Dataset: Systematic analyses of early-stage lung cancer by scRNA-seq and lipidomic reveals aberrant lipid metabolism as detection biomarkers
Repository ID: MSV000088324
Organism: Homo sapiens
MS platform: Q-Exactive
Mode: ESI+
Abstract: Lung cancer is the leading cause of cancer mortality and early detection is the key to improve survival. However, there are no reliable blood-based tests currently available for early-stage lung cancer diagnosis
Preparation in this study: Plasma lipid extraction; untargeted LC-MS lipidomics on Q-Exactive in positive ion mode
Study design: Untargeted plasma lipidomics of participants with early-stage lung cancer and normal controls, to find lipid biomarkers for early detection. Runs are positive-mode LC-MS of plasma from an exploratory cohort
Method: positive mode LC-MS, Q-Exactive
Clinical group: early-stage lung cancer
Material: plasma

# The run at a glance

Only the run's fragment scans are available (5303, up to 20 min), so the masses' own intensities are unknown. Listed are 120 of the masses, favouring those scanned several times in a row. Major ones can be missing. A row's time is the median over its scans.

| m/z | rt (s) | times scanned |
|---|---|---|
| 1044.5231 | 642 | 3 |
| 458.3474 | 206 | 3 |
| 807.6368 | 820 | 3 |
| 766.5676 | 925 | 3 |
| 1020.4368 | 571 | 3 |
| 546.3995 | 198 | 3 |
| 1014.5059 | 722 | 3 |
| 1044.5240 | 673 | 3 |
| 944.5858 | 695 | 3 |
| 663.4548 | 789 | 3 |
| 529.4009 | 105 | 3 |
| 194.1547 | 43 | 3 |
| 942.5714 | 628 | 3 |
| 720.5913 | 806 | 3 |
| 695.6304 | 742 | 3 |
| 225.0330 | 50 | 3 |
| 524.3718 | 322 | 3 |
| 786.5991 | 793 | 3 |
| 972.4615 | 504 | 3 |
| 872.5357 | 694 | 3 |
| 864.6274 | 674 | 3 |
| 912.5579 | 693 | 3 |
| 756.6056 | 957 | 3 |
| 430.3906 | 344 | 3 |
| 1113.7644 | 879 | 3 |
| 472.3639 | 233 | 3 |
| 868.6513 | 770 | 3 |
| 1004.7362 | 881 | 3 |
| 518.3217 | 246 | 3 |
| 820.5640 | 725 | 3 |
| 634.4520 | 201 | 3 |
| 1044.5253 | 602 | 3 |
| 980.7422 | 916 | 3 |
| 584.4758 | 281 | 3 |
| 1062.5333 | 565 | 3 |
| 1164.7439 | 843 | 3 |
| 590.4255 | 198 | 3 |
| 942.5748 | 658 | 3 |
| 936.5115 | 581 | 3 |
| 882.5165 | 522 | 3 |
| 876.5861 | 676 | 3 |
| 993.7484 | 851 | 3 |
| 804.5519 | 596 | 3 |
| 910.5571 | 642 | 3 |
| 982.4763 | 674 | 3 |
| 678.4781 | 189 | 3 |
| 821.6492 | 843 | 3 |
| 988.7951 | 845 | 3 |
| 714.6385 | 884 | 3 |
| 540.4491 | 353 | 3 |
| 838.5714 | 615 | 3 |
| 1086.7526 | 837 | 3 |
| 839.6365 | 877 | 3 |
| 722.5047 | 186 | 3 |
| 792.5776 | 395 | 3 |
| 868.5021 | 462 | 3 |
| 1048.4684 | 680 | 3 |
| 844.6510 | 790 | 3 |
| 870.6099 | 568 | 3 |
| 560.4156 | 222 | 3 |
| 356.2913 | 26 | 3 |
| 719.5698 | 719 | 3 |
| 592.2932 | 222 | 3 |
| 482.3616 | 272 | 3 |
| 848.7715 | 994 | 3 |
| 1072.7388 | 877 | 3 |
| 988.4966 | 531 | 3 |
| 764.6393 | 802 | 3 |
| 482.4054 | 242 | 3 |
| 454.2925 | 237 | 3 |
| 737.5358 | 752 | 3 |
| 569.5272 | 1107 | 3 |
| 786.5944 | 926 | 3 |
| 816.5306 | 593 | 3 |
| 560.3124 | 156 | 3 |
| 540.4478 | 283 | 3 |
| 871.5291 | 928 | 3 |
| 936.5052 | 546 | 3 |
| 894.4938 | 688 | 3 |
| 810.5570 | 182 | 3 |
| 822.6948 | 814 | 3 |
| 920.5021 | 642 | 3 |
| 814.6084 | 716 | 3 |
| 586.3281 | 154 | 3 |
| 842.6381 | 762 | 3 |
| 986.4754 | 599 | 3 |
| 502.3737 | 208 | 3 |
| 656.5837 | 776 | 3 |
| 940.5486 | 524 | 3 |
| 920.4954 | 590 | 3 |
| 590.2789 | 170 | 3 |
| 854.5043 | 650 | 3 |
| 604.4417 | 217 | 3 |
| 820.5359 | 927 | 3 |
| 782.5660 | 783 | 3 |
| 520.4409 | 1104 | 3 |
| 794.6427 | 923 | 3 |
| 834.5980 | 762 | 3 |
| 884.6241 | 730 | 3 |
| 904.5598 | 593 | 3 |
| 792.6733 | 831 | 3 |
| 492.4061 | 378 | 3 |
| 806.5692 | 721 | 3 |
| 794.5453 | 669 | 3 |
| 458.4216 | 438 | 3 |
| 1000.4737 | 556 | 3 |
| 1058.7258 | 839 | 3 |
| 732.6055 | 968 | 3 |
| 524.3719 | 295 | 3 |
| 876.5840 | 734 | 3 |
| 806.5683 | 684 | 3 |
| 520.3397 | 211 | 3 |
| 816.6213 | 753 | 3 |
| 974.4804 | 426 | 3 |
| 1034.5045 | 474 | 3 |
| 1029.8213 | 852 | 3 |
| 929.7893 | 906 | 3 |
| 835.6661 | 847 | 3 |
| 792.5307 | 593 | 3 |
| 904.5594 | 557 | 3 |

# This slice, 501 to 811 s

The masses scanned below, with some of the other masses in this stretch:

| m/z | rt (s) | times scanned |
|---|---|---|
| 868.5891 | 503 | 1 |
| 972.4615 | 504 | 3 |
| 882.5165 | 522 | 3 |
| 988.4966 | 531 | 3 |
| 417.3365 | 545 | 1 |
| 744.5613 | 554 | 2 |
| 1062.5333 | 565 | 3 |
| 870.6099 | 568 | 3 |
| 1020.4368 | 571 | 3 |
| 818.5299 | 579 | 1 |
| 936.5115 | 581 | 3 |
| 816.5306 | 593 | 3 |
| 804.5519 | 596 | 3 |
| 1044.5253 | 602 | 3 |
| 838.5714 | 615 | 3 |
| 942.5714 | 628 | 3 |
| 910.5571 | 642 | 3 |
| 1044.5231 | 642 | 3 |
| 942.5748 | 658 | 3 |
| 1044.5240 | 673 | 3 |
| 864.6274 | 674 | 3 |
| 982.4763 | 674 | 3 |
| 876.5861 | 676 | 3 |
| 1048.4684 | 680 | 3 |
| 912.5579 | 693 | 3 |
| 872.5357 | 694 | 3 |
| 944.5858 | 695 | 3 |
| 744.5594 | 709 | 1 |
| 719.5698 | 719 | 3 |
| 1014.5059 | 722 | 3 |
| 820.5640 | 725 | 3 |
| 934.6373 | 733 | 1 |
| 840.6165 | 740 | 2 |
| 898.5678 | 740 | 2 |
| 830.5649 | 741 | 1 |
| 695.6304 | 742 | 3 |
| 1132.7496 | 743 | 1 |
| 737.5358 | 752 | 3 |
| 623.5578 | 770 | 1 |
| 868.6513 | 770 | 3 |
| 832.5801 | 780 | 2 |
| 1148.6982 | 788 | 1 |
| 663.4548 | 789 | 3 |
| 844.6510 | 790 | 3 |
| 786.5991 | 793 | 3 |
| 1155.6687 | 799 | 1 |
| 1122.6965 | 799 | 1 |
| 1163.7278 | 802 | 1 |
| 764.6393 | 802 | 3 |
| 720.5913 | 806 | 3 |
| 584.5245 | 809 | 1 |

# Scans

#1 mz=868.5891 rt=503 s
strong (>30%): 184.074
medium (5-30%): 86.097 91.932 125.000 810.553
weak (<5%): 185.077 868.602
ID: Formula only (level 4): ion C51H83NO8P+; adduct uncertain.
Fragment ions: 86.097 C5H12N+; 125.000 C2H6O4P+; 810.553 C48H77NO7P+ loss of C3H6O

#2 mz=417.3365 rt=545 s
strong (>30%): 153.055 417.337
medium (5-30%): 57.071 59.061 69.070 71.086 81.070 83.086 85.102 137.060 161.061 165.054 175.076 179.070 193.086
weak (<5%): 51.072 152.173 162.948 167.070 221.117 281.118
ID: Composition C27H45O3+; not identified further.
Fragment ions: 57.071 C4H9+; 69.070 C5H9+; 71.086 C5H11+; 81.070 C6H9+; 83.086 C6H11+; 85.102 C6H13+; 137.060 C8H9O2+; 153.055 C8H9O3+; 161.061 C10H9O2+; 165.054 C9H9O3+; 167.070 C9H11O3+; 175.076 C11H11O2+; 179.070 C10H11O3+; 193.086 C11H13O3+; 221.117 C13H17O3+; 417.337 C27H45O3+ precursor

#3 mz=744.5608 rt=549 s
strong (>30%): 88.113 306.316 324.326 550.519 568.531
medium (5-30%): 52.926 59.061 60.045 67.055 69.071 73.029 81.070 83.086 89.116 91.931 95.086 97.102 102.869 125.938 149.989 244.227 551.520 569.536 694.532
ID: Composition C41H78NO10+; not identified further. Class: Sphingolipids.
Fragment ions: 60.045 C2H6NO+; 67.055 C5H7+; 69.071 C5H9+; 73.029 C3H5O2+; 81.070 C6H9+; 83.086 C6H11+; 88.113 C5H14N+; 95.086 C7H11+; 97.102 C7H13+; 244.227 C14H30NO2+; 306.316 C21H40N+; 324.326 C21H42NO+; 550.519 C35H68NO3+; 551.520 C39H67O+; 568.531 C35H70NO4+; 694.532 C40H72NO8+

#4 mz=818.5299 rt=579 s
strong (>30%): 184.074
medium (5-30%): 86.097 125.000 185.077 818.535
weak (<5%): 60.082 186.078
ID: [M+H]+ of PC 38:8;O, C46H76NO9P.
Fragment ions: 86.097 C5H12N+; 125.000 C2H6O4P+; 818.535 C46H77NO9P+ precursor

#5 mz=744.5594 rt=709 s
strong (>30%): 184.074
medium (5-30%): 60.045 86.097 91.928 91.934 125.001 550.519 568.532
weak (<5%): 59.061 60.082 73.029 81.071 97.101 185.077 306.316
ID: C41H79NO8P+; most likely C41H78NO8P as [M+H]+. No structure assigned. Class: Glycerophospholipids.
Fragment ions: 60.045 C2H6NO+; 86.097 C5H12N+; 125.001 C2H6O4P+; 306.316 C21H40N+; 550.519 C35H68NO3+; 568.532 C35H70NO4+

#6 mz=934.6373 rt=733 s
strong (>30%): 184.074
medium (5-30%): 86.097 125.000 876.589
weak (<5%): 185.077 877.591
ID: Tentative composition C54H90NNaO8P+. Another ion of the same compound would help confirm this.
Fragment ions: 86.097 C5H12N+

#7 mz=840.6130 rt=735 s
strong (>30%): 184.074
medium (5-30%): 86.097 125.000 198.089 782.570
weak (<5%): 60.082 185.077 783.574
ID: Tentative composition C47H87NO9P+.
Fragment ions: 86.097 C5H12N+; 125.000 C2H6O4P+; 198.089 C6H17NO4P+; 782.570 C44H81NO8P+ loss of C3H6O

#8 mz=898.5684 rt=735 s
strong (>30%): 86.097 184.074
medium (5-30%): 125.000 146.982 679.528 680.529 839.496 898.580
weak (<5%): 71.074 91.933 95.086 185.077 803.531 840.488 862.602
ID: Mass differences fit C3H9N to 839.496. Fragments with one fitting formula: 86.097 C5H12N+.

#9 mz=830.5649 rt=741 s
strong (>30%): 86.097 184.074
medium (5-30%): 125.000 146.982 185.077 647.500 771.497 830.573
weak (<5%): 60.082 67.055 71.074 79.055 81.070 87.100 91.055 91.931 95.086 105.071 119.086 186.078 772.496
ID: Composition C46H82NNaO8P+; not identified further.
Fragment ions: 86.097 C5H12N+; 146.982 C2H5NaO4P+; 771.497 C43H73NaO8P+ loss of C3H9N; 830.573 C46H82NNaO8P+ precursor

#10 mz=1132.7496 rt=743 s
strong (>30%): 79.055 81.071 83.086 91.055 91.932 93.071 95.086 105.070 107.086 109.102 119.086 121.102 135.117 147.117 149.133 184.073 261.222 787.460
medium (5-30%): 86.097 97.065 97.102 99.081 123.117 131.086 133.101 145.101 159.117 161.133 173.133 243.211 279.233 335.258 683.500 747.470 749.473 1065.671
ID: Fragments with one fitting formula: 145.101 C11H13+, 135.117 C10H15+, 123.117 C9H15+, 121.102 C9H13+, 119.086 C9H11+, 109.102 C8H13+, 107.086 C8H11+, 105.070 C8H9+, 97.102 C7H13+, 95.086 C7H11+, 93.071 C7H9+, 91.055 C7H7+, 86.097 C5H12N+, 83.086 C6H11+, 81.071 C6H9+, 79.055 C6H7+. Often a marker: 91.055 (benzyl or tropylium); isomers are possible.

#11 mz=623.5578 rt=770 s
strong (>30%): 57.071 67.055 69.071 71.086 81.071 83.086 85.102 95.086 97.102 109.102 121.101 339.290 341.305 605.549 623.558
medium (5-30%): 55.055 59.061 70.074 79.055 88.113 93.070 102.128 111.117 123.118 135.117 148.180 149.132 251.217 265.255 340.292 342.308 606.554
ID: Level 3: related to DG 36:0, with -H2 (-2.0157 Da). Ion C39H75O5+, neutral C39H74O5. The link is tentative.
Fragment ions: 55.055 C4H7+; 57.071 C4H9+; 67.055 C5H7+; 69.071 C5H9+; 71.086 C5H11+; 79.055 C6H7+; 81.071 C6H9+; 83.086 C6H11+; 85.102 C6H13+; 93.070 C7H9+; 95.086 C7H11+; 97.102 C7H13+; 109.102 C8H13+; 111.117 C8H15+; 121.101 C9H13+; 123.118 C9H15+; 135.117 C10H15+; 265.255 C18H33O+; 339.290 C21H39O3+; 341.305 C21H41O3+; 605.549 C39H73O4+ loss of H2O; 623.558 C39H75O5+ precursor

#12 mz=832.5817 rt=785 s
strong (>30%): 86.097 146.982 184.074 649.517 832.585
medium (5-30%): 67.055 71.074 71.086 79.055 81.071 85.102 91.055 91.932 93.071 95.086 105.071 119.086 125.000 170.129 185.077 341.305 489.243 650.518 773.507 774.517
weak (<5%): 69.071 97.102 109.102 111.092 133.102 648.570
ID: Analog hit: PC 36:4 | [M+Na]+ | delta +28.0313 | +C2H4. Ion C46H84NNaO8P+, neutral C46H84NO8P. Treat the relationship as a lead only.
Fragment ions: 71.086 C5H11+; 79.055 C6H7+; 81.071 C6H9+; 86.097 C5H12N+; 91.055 C7H7+; 93.071 C7H9+; 95.086 C7H11+; 97.102 C7H13+; 105.071 C8H9+; 109.102 C8H13+; 119.086 C9H11+; 133.102 C10H13+; 146.982 C2H5NaO4P+; 341.305 C21H41O3+; 489.243 C25H39NaO6P+; 773.507 C43H75NaO8P+ loss of C3H9N; 832.585 C46H84NNaO8P+ precursor

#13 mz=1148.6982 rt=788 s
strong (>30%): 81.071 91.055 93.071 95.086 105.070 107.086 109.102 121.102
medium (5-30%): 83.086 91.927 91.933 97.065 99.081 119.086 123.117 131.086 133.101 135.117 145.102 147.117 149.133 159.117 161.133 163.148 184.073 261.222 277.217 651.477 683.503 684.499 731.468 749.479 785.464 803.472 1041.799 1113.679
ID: Fragments with one fitting formula: 161.133 C12H17+, 149.133 C11H17+, 147.117 C11H15+, 145.102 C11H13+, 135.117 C10H15+, 131.086 C10H11+, 123.117 C9H15+, 121.102 C9H13+, 119.086 C9H11+, 109.102 C8H13+, 107.086 C8H11+, 105.070 C8H9+, 95.086 C7H11+, 93.071 C7H9+, 91.055 C7H7+, 83.086 C6H11+, 81.071 C6H9+. Often a marker: 91.055 (benzyl or tropylium); isomers are possible.

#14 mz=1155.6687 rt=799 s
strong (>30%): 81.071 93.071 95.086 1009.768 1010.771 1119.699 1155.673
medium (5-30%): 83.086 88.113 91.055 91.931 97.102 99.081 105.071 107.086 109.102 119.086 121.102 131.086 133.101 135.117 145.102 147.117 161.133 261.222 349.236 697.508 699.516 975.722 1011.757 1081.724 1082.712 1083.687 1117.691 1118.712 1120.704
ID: Mass differences fit HCl to 1119.699. Fragments with one fitting formula: 145.102 C11H13+, 135.117 C10H15+, 133.101 C10H13+, 131.086 C10H11+, 121.102 C9H13+, 119.086 C9H11+, 109.102 C8H13+, 107.086 C8H11+, 105.071 C8H9+, 97.102 C7H13+, 95.086 C7H11+, 93.071 C7H9+, 91.055 C7H7+, 88.113 C5H14N+, 83.086 C6H11+, 81.071 C6H9+. Often a marker: 91.055 (benzyl or tropylium); isomers are possible.

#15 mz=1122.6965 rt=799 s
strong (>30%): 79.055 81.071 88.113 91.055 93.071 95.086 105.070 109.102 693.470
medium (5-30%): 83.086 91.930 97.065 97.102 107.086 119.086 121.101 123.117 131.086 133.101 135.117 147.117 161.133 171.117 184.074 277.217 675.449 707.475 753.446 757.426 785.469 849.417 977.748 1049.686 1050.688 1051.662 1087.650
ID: Fragments with one fitting formula: 135.117 C10H15+, 133.101 C10H13+, 123.117 C9H15+, 121.101 C9H13+, 119.086 C9H11+, 109.102 C8H13+, 107.086 C8H11+, 105.070 C8H9+, 97.102 C7H13+, 95.086 C7H11+, 93.071 C7H9+, 91.055 C7H7+, 88.113 C5H14N+, 83.086 C6H11+, 81.071 C6H9+, 79.055 C6H7+. Often a marker: 91.055 (benzyl or tropylium); isomers are possible.

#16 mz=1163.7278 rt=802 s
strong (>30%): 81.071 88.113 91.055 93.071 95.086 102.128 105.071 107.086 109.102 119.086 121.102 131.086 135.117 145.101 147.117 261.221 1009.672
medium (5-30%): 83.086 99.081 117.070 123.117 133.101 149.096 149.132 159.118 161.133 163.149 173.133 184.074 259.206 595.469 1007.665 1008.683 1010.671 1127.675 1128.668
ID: Fragments with one fitting formula: 163.149 C12H19+, 161.133 C12H17+, 159.118 C12H15+, 145.101 C11H13+, 135.117 C10H15+, 131.086 C10H11+, 123.117 C9H15+, 121.102 C9H13+, 119.086 C9H11+, 117.070 C9H9+, 109.102 C8H13+, 107.086 C8H11+, 105.071 C8H9+, 102.128 C6H16N+, 95.086 C7H11+, 93.071 C7H9+, 91.055 C7H7+, 88.113 C5H14N+, 83.086 C6H11+, 81.071 C6H9+. Often a marker: 91.055 (benzyl or tropylium); isomers are possible.

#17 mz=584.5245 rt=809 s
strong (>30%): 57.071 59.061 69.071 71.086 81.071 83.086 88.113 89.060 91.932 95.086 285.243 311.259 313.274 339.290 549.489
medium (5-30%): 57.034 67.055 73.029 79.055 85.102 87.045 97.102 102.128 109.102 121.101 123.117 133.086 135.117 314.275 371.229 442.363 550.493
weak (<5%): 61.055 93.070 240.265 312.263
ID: Tentative composition C35H70NO5+. Class: Glycerolipids.
Fragment ions: 57.034 C3H5O+; 57.071 C4H9+; 67.055 C5H7+; 69.071 C5H9+; 71.086 C5H11+; 73.029 C3H5O2+; 79.055 C6H7+; 81.071 C6H9+; 83.086 C6H11+; 85.102 C6H13+; 87.045 C4H7O2+; 93.070 C7H9+; 95.086 C7H11+; 97.102 C7H13+; 109.102 C8H13+; 121.101 C9H13+; 123.117 C9H15+; 135.117 C10H15+; 285.243 C17H33O3+; 311.259 C19H35O3+; 313.274 C19H37O3+; 339.290 C21H39O3+; 549.489 C35H65O4+ loss of H2O + NH3

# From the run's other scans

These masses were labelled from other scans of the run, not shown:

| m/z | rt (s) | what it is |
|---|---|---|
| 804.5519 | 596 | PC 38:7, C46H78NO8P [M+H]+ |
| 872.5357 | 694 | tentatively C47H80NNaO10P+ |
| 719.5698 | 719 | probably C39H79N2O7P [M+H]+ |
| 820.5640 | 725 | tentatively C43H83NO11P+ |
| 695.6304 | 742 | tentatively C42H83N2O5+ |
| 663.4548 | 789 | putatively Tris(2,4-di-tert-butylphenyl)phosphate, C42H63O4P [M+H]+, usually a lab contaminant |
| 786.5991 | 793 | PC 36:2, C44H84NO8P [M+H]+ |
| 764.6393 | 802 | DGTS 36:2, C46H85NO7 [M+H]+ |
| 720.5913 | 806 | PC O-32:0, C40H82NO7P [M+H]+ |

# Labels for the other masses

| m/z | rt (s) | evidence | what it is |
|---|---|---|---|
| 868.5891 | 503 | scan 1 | C51H83NO8P+ |
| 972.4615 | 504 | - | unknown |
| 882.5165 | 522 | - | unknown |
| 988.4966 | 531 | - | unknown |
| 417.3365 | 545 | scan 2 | C27H45O3+ |
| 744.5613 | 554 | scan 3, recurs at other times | C41H78NO10+ (perhaps background, or a peak's tail) |
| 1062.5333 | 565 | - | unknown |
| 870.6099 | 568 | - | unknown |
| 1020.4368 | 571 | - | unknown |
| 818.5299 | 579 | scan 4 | PC 38:8;O, C46H76NO9P [M+H]+ |
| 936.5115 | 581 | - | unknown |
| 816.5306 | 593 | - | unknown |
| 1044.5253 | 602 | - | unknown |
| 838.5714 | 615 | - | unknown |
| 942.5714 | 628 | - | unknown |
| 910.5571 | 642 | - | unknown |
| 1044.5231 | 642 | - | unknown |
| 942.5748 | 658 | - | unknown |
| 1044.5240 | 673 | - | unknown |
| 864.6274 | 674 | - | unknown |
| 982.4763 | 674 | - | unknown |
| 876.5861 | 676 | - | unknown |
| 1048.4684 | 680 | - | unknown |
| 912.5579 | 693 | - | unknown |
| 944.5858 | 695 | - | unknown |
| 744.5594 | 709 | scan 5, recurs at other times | probably C41H78NO8P [M+H]+ (perhaps background, or a peak's tail) |
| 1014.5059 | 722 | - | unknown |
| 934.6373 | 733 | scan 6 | tentatively C54H90NNaO8P+ |
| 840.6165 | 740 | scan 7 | tentatively C47H87NO9P+ |
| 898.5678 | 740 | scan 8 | unknown |
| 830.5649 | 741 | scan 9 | C46H82NNaO8P+ |
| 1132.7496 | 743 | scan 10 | unknown |
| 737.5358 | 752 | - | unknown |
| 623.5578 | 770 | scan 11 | C39H75O5+ |
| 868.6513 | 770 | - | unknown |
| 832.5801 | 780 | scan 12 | probably C46H84NO8P [M+Na]+ |
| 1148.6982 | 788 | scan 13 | unknown |
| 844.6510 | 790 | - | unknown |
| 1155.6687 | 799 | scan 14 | unknown |
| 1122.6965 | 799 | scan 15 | unknown |
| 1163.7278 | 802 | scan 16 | unknown |
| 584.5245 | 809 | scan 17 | tentatively C35H70NO5+ |